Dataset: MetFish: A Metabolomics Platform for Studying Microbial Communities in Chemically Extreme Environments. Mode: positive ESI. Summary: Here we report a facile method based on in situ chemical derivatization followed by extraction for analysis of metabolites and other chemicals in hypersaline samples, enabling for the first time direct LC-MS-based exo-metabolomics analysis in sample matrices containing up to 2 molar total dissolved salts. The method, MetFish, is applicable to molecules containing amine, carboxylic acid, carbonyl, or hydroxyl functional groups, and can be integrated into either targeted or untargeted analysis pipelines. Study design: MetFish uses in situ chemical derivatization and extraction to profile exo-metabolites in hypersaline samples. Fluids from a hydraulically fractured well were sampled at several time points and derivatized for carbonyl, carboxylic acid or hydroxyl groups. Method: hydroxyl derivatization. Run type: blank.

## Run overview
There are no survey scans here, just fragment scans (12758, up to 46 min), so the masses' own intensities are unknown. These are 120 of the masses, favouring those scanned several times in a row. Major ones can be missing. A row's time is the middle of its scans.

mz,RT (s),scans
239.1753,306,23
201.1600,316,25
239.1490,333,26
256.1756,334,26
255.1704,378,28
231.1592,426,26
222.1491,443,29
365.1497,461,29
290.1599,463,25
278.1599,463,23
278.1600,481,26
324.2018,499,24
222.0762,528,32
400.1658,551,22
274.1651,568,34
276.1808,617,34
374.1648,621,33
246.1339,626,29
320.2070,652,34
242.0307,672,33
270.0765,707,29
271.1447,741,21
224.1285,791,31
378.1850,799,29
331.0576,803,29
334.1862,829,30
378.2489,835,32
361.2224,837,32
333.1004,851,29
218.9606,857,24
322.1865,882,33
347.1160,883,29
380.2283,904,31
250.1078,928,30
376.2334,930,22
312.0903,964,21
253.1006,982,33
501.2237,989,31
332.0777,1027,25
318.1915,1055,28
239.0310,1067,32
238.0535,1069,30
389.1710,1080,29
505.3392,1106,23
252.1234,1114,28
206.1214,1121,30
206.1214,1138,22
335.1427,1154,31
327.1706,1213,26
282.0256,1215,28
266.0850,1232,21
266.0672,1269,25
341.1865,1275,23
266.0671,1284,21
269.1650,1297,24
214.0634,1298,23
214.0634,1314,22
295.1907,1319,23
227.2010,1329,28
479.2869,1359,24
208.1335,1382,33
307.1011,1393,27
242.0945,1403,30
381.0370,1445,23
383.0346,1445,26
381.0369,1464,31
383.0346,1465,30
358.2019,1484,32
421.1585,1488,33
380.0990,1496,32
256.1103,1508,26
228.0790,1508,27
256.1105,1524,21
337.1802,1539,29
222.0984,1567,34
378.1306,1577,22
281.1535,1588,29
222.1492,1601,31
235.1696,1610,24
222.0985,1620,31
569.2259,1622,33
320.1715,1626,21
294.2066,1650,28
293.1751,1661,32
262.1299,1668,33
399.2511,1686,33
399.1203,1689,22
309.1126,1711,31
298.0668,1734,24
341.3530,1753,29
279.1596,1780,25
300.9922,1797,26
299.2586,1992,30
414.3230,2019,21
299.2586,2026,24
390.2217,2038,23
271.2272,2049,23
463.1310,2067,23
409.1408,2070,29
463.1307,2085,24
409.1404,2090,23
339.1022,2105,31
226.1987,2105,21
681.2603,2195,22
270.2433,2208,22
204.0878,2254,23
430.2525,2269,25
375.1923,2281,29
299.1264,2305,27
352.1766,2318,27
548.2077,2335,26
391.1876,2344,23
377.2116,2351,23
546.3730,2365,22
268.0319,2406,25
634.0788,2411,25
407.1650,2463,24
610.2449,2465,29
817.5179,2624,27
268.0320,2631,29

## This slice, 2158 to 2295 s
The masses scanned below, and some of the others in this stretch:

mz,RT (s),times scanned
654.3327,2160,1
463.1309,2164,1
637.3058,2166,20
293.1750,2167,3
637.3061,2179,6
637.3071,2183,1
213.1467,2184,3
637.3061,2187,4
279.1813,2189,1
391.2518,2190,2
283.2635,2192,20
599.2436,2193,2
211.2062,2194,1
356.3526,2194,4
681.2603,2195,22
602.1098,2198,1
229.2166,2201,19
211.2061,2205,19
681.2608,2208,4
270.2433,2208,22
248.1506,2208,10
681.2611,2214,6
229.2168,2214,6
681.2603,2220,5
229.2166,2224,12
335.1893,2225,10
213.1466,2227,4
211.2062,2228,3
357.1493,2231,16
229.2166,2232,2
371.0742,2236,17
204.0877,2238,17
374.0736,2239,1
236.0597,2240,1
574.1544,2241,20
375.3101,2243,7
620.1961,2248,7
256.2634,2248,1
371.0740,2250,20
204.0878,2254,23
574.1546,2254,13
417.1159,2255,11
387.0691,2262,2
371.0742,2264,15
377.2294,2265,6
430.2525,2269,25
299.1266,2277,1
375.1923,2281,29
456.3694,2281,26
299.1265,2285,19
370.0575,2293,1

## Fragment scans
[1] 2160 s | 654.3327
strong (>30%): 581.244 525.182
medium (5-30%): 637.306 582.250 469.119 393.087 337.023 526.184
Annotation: Tentatively CC(C)(C)c1ccc(OP2(=O)OCC3(CO2)COP(=O)(Oc2ccc(C(C)(C)C)cc2C(C)(C)C)OC3)c(C(C)(C)C)c1 (C33H50O8P2, [M+NH4]+). This scan alone may not settle the call. Estimated probability 0.64.
Peaks: 393.087 C15H23O8P2+; 469.119 C21H27O8P2+ (loss of C12H27N); 525.182 C25H35O8P2+ (loss of C8H19N); 581.244 C29H43O8P2+ (loss of C4H11N)
Structure candidates for C33H50O8P2 [M+NH4]+, most likely first: CC(C)(C)c1ccc(OP2(=O)OCC3(CO2)COP(=O)(Oc2ccc(C(C)(C)C)cc2C(C)(C)C)OC3)c(C(C)(C)C)c1: 0.64; something else: 0.36

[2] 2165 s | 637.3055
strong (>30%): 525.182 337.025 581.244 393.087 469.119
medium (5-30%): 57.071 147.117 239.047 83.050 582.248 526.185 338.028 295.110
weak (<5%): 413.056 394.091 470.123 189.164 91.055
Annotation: Ion formula probably C33H51O8P2+. Estimated probability 0.58.
Peaks: 57.071 C4H9+; 83.050 C5H7O+; 147.117 C11H15+; 239.047 C11H12O4P+; 337.025 C11H15O8P2+; 393.087 C15H23O8P2+; 413.056 C17H19O8P2+; 469.119 C21H27O8P2+ (loss of C12H24); 525.182 C25H35O8P2+ (loss of C8H16); 581.244 C29H43O8P2+ (loss of C4H8)
Structure candidates for C33H50O8P2 [M+H]+, most likely first: CC(C)(C)c1ccc(OP2(=O)OCC3(CO2)COP(=O)(Oc2ccc(C(C)(C)C)cc2C(C)(C)C)OC3)c(C(C)(C)C)c1: 0.31; something else: 0.69

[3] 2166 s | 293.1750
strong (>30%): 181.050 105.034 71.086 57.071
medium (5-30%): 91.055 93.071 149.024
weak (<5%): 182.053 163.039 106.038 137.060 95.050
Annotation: [M+H]+ of C17H24O4; a weak lead is 4-O-(2-ethylhexyl) 1-O-methyl benzene-1,4-dicarboxylate, CCCCC(CC)COC(=O)c1ccc(C(=O)OC)cc1 or something close to it. Estimated probability 0.51. Likely class: Benzene and substituted derivatives.
Peaks: 57.071 C4H9+; 71.086 C5H11+; 91.055 C7H7+; 93.071 C7H9+; 105.034 C7H5O+ (loss of C10H20O3); 149.024 C8H5O3+ (loss of C9H20O); 181.050 C9H9O4+ (loss of C8H16)
Structure candidates for C17H24O4 [M+H]+, most likely first: 4-O-(2-ethylhexyl) 1-O-methyl benzene-1,4-dicarboxylate, CCCCC(CC)COC(=O)c1ccc(C(=O)OC)cc1: 0.25; 1-O-methyl 4-O-octyl benzene-1,4-dicarboxylate, CCCCCCCCOC(=O)c1ccc(C(=O)OC)cc1: 0.18; something else: 0.57

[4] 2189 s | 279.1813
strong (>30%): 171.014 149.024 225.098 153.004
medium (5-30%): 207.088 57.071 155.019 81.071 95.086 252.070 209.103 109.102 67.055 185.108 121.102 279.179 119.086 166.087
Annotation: Fragments with one fitting formula: 67.055 C5H7+, 57.071 C4H9+.

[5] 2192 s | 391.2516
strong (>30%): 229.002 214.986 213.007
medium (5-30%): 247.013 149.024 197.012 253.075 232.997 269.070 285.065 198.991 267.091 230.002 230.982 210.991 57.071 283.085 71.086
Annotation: Fragments with one fitting formula: 71.086 C5H11+, 57.071 C4H9+.

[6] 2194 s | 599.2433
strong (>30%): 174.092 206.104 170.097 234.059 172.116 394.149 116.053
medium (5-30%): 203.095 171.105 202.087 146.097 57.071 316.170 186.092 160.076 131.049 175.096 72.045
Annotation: Fragments with one fitting formula: 170.097 C12H12N+, 146.097 C10H12N+, 72.045 C3H6NO+, 57.071 C4H9+. Tentative formulas, best first: C31H39N2O8S+ 0.11.

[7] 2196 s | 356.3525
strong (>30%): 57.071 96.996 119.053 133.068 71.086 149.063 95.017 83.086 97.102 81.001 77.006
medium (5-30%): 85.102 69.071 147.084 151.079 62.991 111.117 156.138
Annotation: Ion C22H46NO2+, likely [M+H]+ of C22H45NO2; structure open. Some main peaks are unassigned, so the spectrum may be mixed.

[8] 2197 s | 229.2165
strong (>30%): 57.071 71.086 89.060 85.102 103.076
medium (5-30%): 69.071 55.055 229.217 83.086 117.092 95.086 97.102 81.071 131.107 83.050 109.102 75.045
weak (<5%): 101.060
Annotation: Formula C14H28O2, ion [M+H]+. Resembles Myristic acid (CCCCCCCCCCCCCC(=O)O) but not peak for peak; possibly an isomer. The isomer FA 14:0 fits about as well. Class: Fatty Acyls.
Peaks: 55.055 C4H7+ (loss of C10H22O2); 57.071 C4H9+ (loss of C10H20O2); 69.071 C5H9+ (loss of C9H20O2); 71.086 C5H11+ (loss of C9H18O2); 81.071 C6H9+; 83.086 C6H11+ (loss of C8H18O2); 85.102 C6H13+ (loss of C8H16O2); 95.086 C7H11+; 97.102 C7H13+ (loss of C7H16O2); 103.076 C5H11O2+ (loss of C9H18); 229.217 C14H29O2+ precursor

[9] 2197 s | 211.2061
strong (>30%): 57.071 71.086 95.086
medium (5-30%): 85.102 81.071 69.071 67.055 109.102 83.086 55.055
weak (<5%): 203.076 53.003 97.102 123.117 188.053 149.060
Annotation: Comes out with scan 8, and the two masses fit one molecule, C14H28O2, as [M+H]+ there and [M+H-H2O]+ here. The ion is then C14H27O+.
Peaks: 55.055 C4H7+ (loss of C10H20O); 57.071 C4H9+ (loss of C10H18O); 67.055 C5H7+ (loss of C9H20O); 69.071 C5H9+ (loss of C9H18O); 71.086 C5H11+ (loss of C9H16O); 81.071 C6H9+ (loss of C8H18O); 83.086 C6H11+ (loss of C8H16O); 85.102 C6H13+ (loss of C8H14O); 95.086 C7H11+ (loss of C7H16O); 109.102 C8H13+ (loss of C6H14O)

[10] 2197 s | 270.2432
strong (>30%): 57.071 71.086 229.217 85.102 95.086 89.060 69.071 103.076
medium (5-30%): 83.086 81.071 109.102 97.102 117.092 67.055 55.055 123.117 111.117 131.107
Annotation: Composition C16H32NO2+; not identified further. Estimated probability 1.00.
Peaks: 55.055 C4H7+; 57.071 C4H9+; 67.055 C5H7+; 69.071 C5H9+; 71.086 C5H11+ (loss of C11H21NO2); 81.071 C6H9+ (loss of C10H23NO2); 83.086 C6H11+ (loss of C10H21NO2); 85.102 C6H13+ (loss of C10H19NO2); 95.086 C7H11+ (loss of C9H21NO2); 97.102 C7H13+ (loss of C9H19NO2); 103.076 C5H11O2+ (loss of C11H21N); 109.102 C8H13+ (loss of C8H19NO2); 111.117 C8H15+ (loss of C8H17NO2); 117.092 C6H13O2+ (loss of C10H19N); 123.117 C9H15+ (loss of C7H17NO2); 131.107 C7H15O2+ (loss of C9H17N); 229.217 C14H29O2+ (loss of C2H3N)

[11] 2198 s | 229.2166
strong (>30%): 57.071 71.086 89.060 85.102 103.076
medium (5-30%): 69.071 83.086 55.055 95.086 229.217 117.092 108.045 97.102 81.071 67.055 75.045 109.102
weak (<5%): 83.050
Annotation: C14H28O2, [M+H]+: Myristic acid or an isomer (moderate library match). CCCCCCCCCCCCCC(=O)O Shorthand FA 14:0. The spectrum does not separate it from FA 14:0. Belongs to Fatty Acyls.
Peaks: 55.055 C4H7+ (loss of C10H22O2); 57.071 C4H9+ (loss of C10H20O2); 69.071 C5H9+ (loss of C9H20O2); 71.086 C5H11+ (loss of C9H18O2); 81.071 C6H9+; 83.086 C6H11+ (loss of C8H18O2); 85.102 C6H13+ (loss of C8H16O2); 95.086 C7H11+; 97.102 C7H13+ (loss of C7H16O2); 103.076 C5H11O2+ (loss of C9H18); 229.217 C14H29O2+ precursor

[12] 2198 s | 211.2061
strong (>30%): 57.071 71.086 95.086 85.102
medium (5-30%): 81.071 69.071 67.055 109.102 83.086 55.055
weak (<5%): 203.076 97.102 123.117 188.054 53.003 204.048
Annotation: Appears at about the same time as scan 8, and the two masses fit one molecule, C14H28O2, as [M+H]+ there and [M+H-H2O]+ here. So this ion is probably C14H27O+.
Peaks: 55.055 C4H7+ (loss of C10H20O); 57.071 C4H9+ (loss of C10H18O); 67.055 C5H7+ (loss of C9H20O); 69.071 C5H9+ (loss of C9H18O); 71.086 C5H11+ (loss of C9H16O); 81.071 C6H9+ (loss of C8H18O); 83.086 C6H11+ (loss of C8H16O); 85.102 C6H13+ (loss of C8H14O); 95.086 C7H11+ (loss of C7H16O); 97.102 C7H13+ (loss of C7H14O); 109.102 C8H13+ (loss of C6H14O)

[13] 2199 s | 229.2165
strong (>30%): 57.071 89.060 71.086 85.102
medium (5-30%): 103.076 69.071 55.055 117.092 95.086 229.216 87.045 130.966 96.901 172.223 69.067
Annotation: Composition C14H29O2+; not identified further. Estimated probability 1.00.
Peaks: 55.055 C4H7+ (loss of C10H22O2); 57.071 C4H9+ (loss of C10H20O2); 69.071 C5H9+ (loss of C9H20O2); 71.086 C5H11+ (loss of C9H18O2); 85.102 C6H13+ (loss of C8H16O2); 87.045 C4H7O2+ (loss of C10H22); 95.086 C7H11+; 103.076 C5H11O2+ (loss of C9H18); 117.092 C6H13O2+ (loss of C8H16); 229.216 C14H29O2+ precursor

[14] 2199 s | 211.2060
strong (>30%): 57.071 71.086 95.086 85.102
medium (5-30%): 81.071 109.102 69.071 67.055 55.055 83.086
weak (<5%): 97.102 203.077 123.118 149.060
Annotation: Elutes with scan 8, and together they fit one molecule, C14H28O2, as [M+H]+ there and [M+H-H2O]+ here. The ion is then C14H27O+.
Peaks: 55.055 C4H7+ (loss of C10H20O); 57.071 C4H9+ (loss of C10H18O); 67.055 C5H7+ (loss of C9H20O); 69.071 C5H9+ (loss of C9H18O); 71.086 C5H11+ (loss of C9H16O); 81.071 C6H9+ (loss of C8H18O); 83.086 C6H11+ (loss of C8H16O); 85.102 C6H13+ (loss of C8H14O); 95.086 C7H11+ (loss of C7H16O); 97.102 C7H13+ (loss of C7H14O); 109.102 C8H13+ (loss of C6H14O)

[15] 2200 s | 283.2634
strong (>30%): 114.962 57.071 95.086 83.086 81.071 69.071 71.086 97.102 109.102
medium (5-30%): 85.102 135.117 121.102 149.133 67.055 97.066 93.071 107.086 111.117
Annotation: Composition C18H35O2+; not identified further. Estimated probability 1.00. Likely class: Fatty Acyls.
Peaks: 57.071 C4H9+; 67.055 C5H7+; 69.071 C5H9+; 71.086 C5H11+; 81.071 C6H9+; 83.086 C6H11+; 85.102 C6H13+ (loss of C12H22O2); 93.071 C7H9+; 95.086 C7H11+ (loss of C11H24O2); 97.066 C6H9O+ (loss of C12H26O); 97.102 C7H13+ (loss of C11H22O2); 107.086 C8H11+; 109.102 C8H13+ (loss of C10H22O2); 111.117 C8H15+ (loss of C10H20O2); 121.102 C9H13+; 135.117 C10H15+; 149.133 C11H17+

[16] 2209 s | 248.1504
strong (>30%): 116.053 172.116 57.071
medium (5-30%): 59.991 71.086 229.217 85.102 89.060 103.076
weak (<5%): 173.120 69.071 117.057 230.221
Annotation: [M+H]+ of C12H25NS2; a weak lead is propyl N,N-dibutylcarbamodithioate, CCCCN(CCCC)C(=S)SCCC or something close to it. Estimated probability 0.52.
Peaks: 57.071 C4H9+ (loss of C8H17NS2); 59.991 CH2NS+ (loss of C11H24S); 71.086 C5H11+ (loss of C7H15NS2); 85.102 C6H13+ (loss of C6H13NS2); 116.053 C5H10NS+ (loss of C7H16S); 172.116 C9H18NS+ (loss of C3H8S)
Structure candidates for C12H25NS2 [M+H]+, most likely first: propyl N,N-dibutylcarbamodithioate, CCCCN(CCCC)C(=S)SCCC: 0.32; something else: 0.68

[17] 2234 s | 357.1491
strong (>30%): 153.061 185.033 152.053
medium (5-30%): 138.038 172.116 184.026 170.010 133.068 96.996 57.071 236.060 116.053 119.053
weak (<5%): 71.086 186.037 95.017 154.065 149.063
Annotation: Ion C17H29N2S3+, likely [M+H]+ of C17H28N2S3; structure open. Estimated probability 0.82.
Peaks: 57.071 C4H9+; 71.086 C5H11+; 116.053 C5H10NS+; 138.038 C7H8NS+; 152.053 C8H10NS+; 153.061 C8H11NS+•; 170.010 C7H8NS2+ (loss of C10H21NS); 172.116 C9H18NS+ (loss of C8H11NS2); 184.026 C8H10NS2+ (loss of C9H19NS); 185.033 C8H11NS2+•
Structure candidates for C17H28N2S3 [M+H]+, most likely first: CCCCN(CCCC)C(=S)SSc1ccc(N(C)C)cc1 (in silico): 0.16; CC(C)CN(CC(C)C)C(=S)SSc1ccc(N(C)C)cc1 (in silico): 0.04; something else: 0.80

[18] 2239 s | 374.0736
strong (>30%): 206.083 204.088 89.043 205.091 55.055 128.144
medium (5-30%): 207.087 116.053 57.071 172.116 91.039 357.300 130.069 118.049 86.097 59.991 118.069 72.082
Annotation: Fragments with one fitting formula: 128.144 C8H18N+, 86.097 C5H12N+, 72.082 C4H10N+, 57.071 C4H9+, 55.055 C4H7+. Tentative formulas, best first: C15H20NO6S2+ 0.09.

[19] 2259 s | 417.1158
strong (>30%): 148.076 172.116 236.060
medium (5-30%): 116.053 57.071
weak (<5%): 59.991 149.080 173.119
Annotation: Fragments with one fitting formula: 57.071 C4H9+. Tentative formulas, best first: C17H25N2O6S2+ 0.25.

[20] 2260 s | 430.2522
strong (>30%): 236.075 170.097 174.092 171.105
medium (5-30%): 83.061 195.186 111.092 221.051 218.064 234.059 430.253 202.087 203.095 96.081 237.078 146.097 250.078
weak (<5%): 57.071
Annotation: Ion formula probably C24H36N3O2S+. Estimated probability 0.65.
Peaks: 57.071 C4H9+; 83.061 C4H7N2+; 96.081 C6H10N+; 111.092 C6H11N2+; 146.097 C10H12N+; 170.097 C12H12N+; 171.105 C12H13N+•; 174.092 C11H12NO+; 195.186 C12H23N2+; 202.087 C12H12NO2+; 218.064 C12H12NOS+; 221.051 C11H11NO2S+•; 234.059 C12H12NO2S+ (loss of C12H24N2); 236.075 C12H14NO2S+ (loss of C12H22N2); 430.253 C24H36N3O2S+ precursor

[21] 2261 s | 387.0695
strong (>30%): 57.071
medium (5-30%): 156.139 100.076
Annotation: Fragments with one fitting formula: 100.076 C5H10NO+, 57.071 C4H9+. Tentative formulas, best first: C19H20BrN2O2+ 0.13.

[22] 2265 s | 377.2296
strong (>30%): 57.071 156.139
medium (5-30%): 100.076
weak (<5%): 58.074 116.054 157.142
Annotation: Fragments with one fitting formula: 100.076 C5H10NO+, 57.071 C4H9+. Tentative formulas, best first: C17H33N2O7+ 0.41.

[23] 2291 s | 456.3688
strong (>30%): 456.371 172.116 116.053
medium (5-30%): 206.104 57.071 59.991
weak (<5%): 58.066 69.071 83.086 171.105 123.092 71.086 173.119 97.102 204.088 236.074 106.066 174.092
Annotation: Ion formula probably C27H54NS2+. Estimated probability 0.66.
Peaks: 57.071 C4H9+; 58.066 C3H8N+; 59.991 CH2NS+; 69.071 C5H9+; 83.086 C6H11+; 116.053 C5H10NS+; 172.116 C9H18NS+; 206.104 C9H20NS2+; 456.371 C27H54NS2+ precursor
Structure candidates for C27H53NS2 [M+H]+, most likely first: CCCCCCCCC=CCCCCCCCCSC(=S)N(CCCC)CCCC (in silico): 0.15; something else: 0.85

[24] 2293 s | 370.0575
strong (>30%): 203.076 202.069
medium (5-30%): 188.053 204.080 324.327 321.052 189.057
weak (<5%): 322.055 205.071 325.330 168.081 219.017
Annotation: Ion formula probably C19H17N2S3+. What was isolated is the M+1 isotope of that ion.

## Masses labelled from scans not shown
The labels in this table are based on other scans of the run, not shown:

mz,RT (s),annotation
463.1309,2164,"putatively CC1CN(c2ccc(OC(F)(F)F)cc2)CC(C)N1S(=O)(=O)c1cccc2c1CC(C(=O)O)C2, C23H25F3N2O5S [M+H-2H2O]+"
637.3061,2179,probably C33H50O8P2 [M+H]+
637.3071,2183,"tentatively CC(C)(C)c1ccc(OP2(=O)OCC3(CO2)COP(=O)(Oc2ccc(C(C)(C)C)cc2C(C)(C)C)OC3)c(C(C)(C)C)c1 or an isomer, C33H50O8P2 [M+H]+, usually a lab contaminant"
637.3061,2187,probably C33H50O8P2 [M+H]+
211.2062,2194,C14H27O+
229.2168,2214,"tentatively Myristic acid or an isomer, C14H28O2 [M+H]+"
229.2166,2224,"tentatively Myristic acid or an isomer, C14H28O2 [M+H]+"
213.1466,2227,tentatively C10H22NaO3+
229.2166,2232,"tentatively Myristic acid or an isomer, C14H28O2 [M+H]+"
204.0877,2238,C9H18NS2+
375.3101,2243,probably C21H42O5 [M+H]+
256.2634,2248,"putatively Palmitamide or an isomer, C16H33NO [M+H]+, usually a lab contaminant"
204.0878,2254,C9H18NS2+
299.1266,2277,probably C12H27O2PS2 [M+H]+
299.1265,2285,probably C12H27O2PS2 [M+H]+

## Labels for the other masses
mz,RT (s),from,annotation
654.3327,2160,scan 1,"tentatively CC(C)(C)c1ccc(OP2(=O)OCC3(CO2)COP(=O)(Oc2ccc(C(C)(C)C)cc2C(C)(C)C)OC3)c(C(C)(C)C)c1, C33H50O8P2 [M+NH4]+, usually a lab contaminant"
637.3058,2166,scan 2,tentatively C33H51O8P2+
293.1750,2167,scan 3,"tentatively 4-O-(2-ethylhexyl) 1-O-methyl benzene-1,4-dicarboxylate or an isomer, C17H24O4 [M+H]+"
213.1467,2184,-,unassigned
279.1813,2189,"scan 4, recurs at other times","unassigned (perhaps background, or a peak's tail)"
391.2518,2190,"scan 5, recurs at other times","unassigned (perhaps background, or a peak's tail)"
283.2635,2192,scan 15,C18H35O2+
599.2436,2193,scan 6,unassigned
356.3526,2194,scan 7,probably C22H45NO2 [M+H]+ (the spectrum may be mixed)
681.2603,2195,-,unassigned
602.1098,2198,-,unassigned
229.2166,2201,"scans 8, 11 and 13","tentatively Myristic acid or an isomer, C14H28O2 [M+H]+"
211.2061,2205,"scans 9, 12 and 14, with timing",probably [M+H-H2O]+ of the molecule that gives 229.2166 (tentatively Myristic acid or an isomer)
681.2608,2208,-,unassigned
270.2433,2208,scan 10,C16H32NO2+
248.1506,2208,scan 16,"tentatively propyl N,N-dibutylcarbamodithioate or an isomer, C12H25NS2 [M+H]+, usually a lab contaminant"
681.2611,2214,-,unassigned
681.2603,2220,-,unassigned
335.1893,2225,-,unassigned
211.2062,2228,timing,probably [M+H-H2O]+ of the molecule that gives 229.2166 (tentatively Myristic acid or an isomer)
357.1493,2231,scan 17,probably C17H28N2S3 [M+H]+
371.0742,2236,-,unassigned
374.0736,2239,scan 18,unassigned
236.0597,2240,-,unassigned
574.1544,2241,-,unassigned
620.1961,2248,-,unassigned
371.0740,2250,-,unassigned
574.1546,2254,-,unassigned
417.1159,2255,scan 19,unassigned
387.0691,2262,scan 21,unassigned
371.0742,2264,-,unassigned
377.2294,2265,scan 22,unassigned
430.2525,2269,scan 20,tentatively C24H36N3O2S+
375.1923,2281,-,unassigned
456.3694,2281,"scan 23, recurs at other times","tentatively C27H54NS2+ (perhaps background, or a peak's tail)"
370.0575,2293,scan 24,perhaps an isotope peak of C19H17N2S3+

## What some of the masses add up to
- At 2201 s, 2 masses probably come from one molecule, tentatively Myristic acid or an isomer (C14H28O2): 229.2166 [M+H]+ and 211.2061 [M+H-H2O]+.
- At 2232 s, 2 masses probably come from one molecule, tentatively Myristic acid or an isomer (C14H28O2): 229.2166 [M+H]+ and 211.2062 [M+H-H2O]+.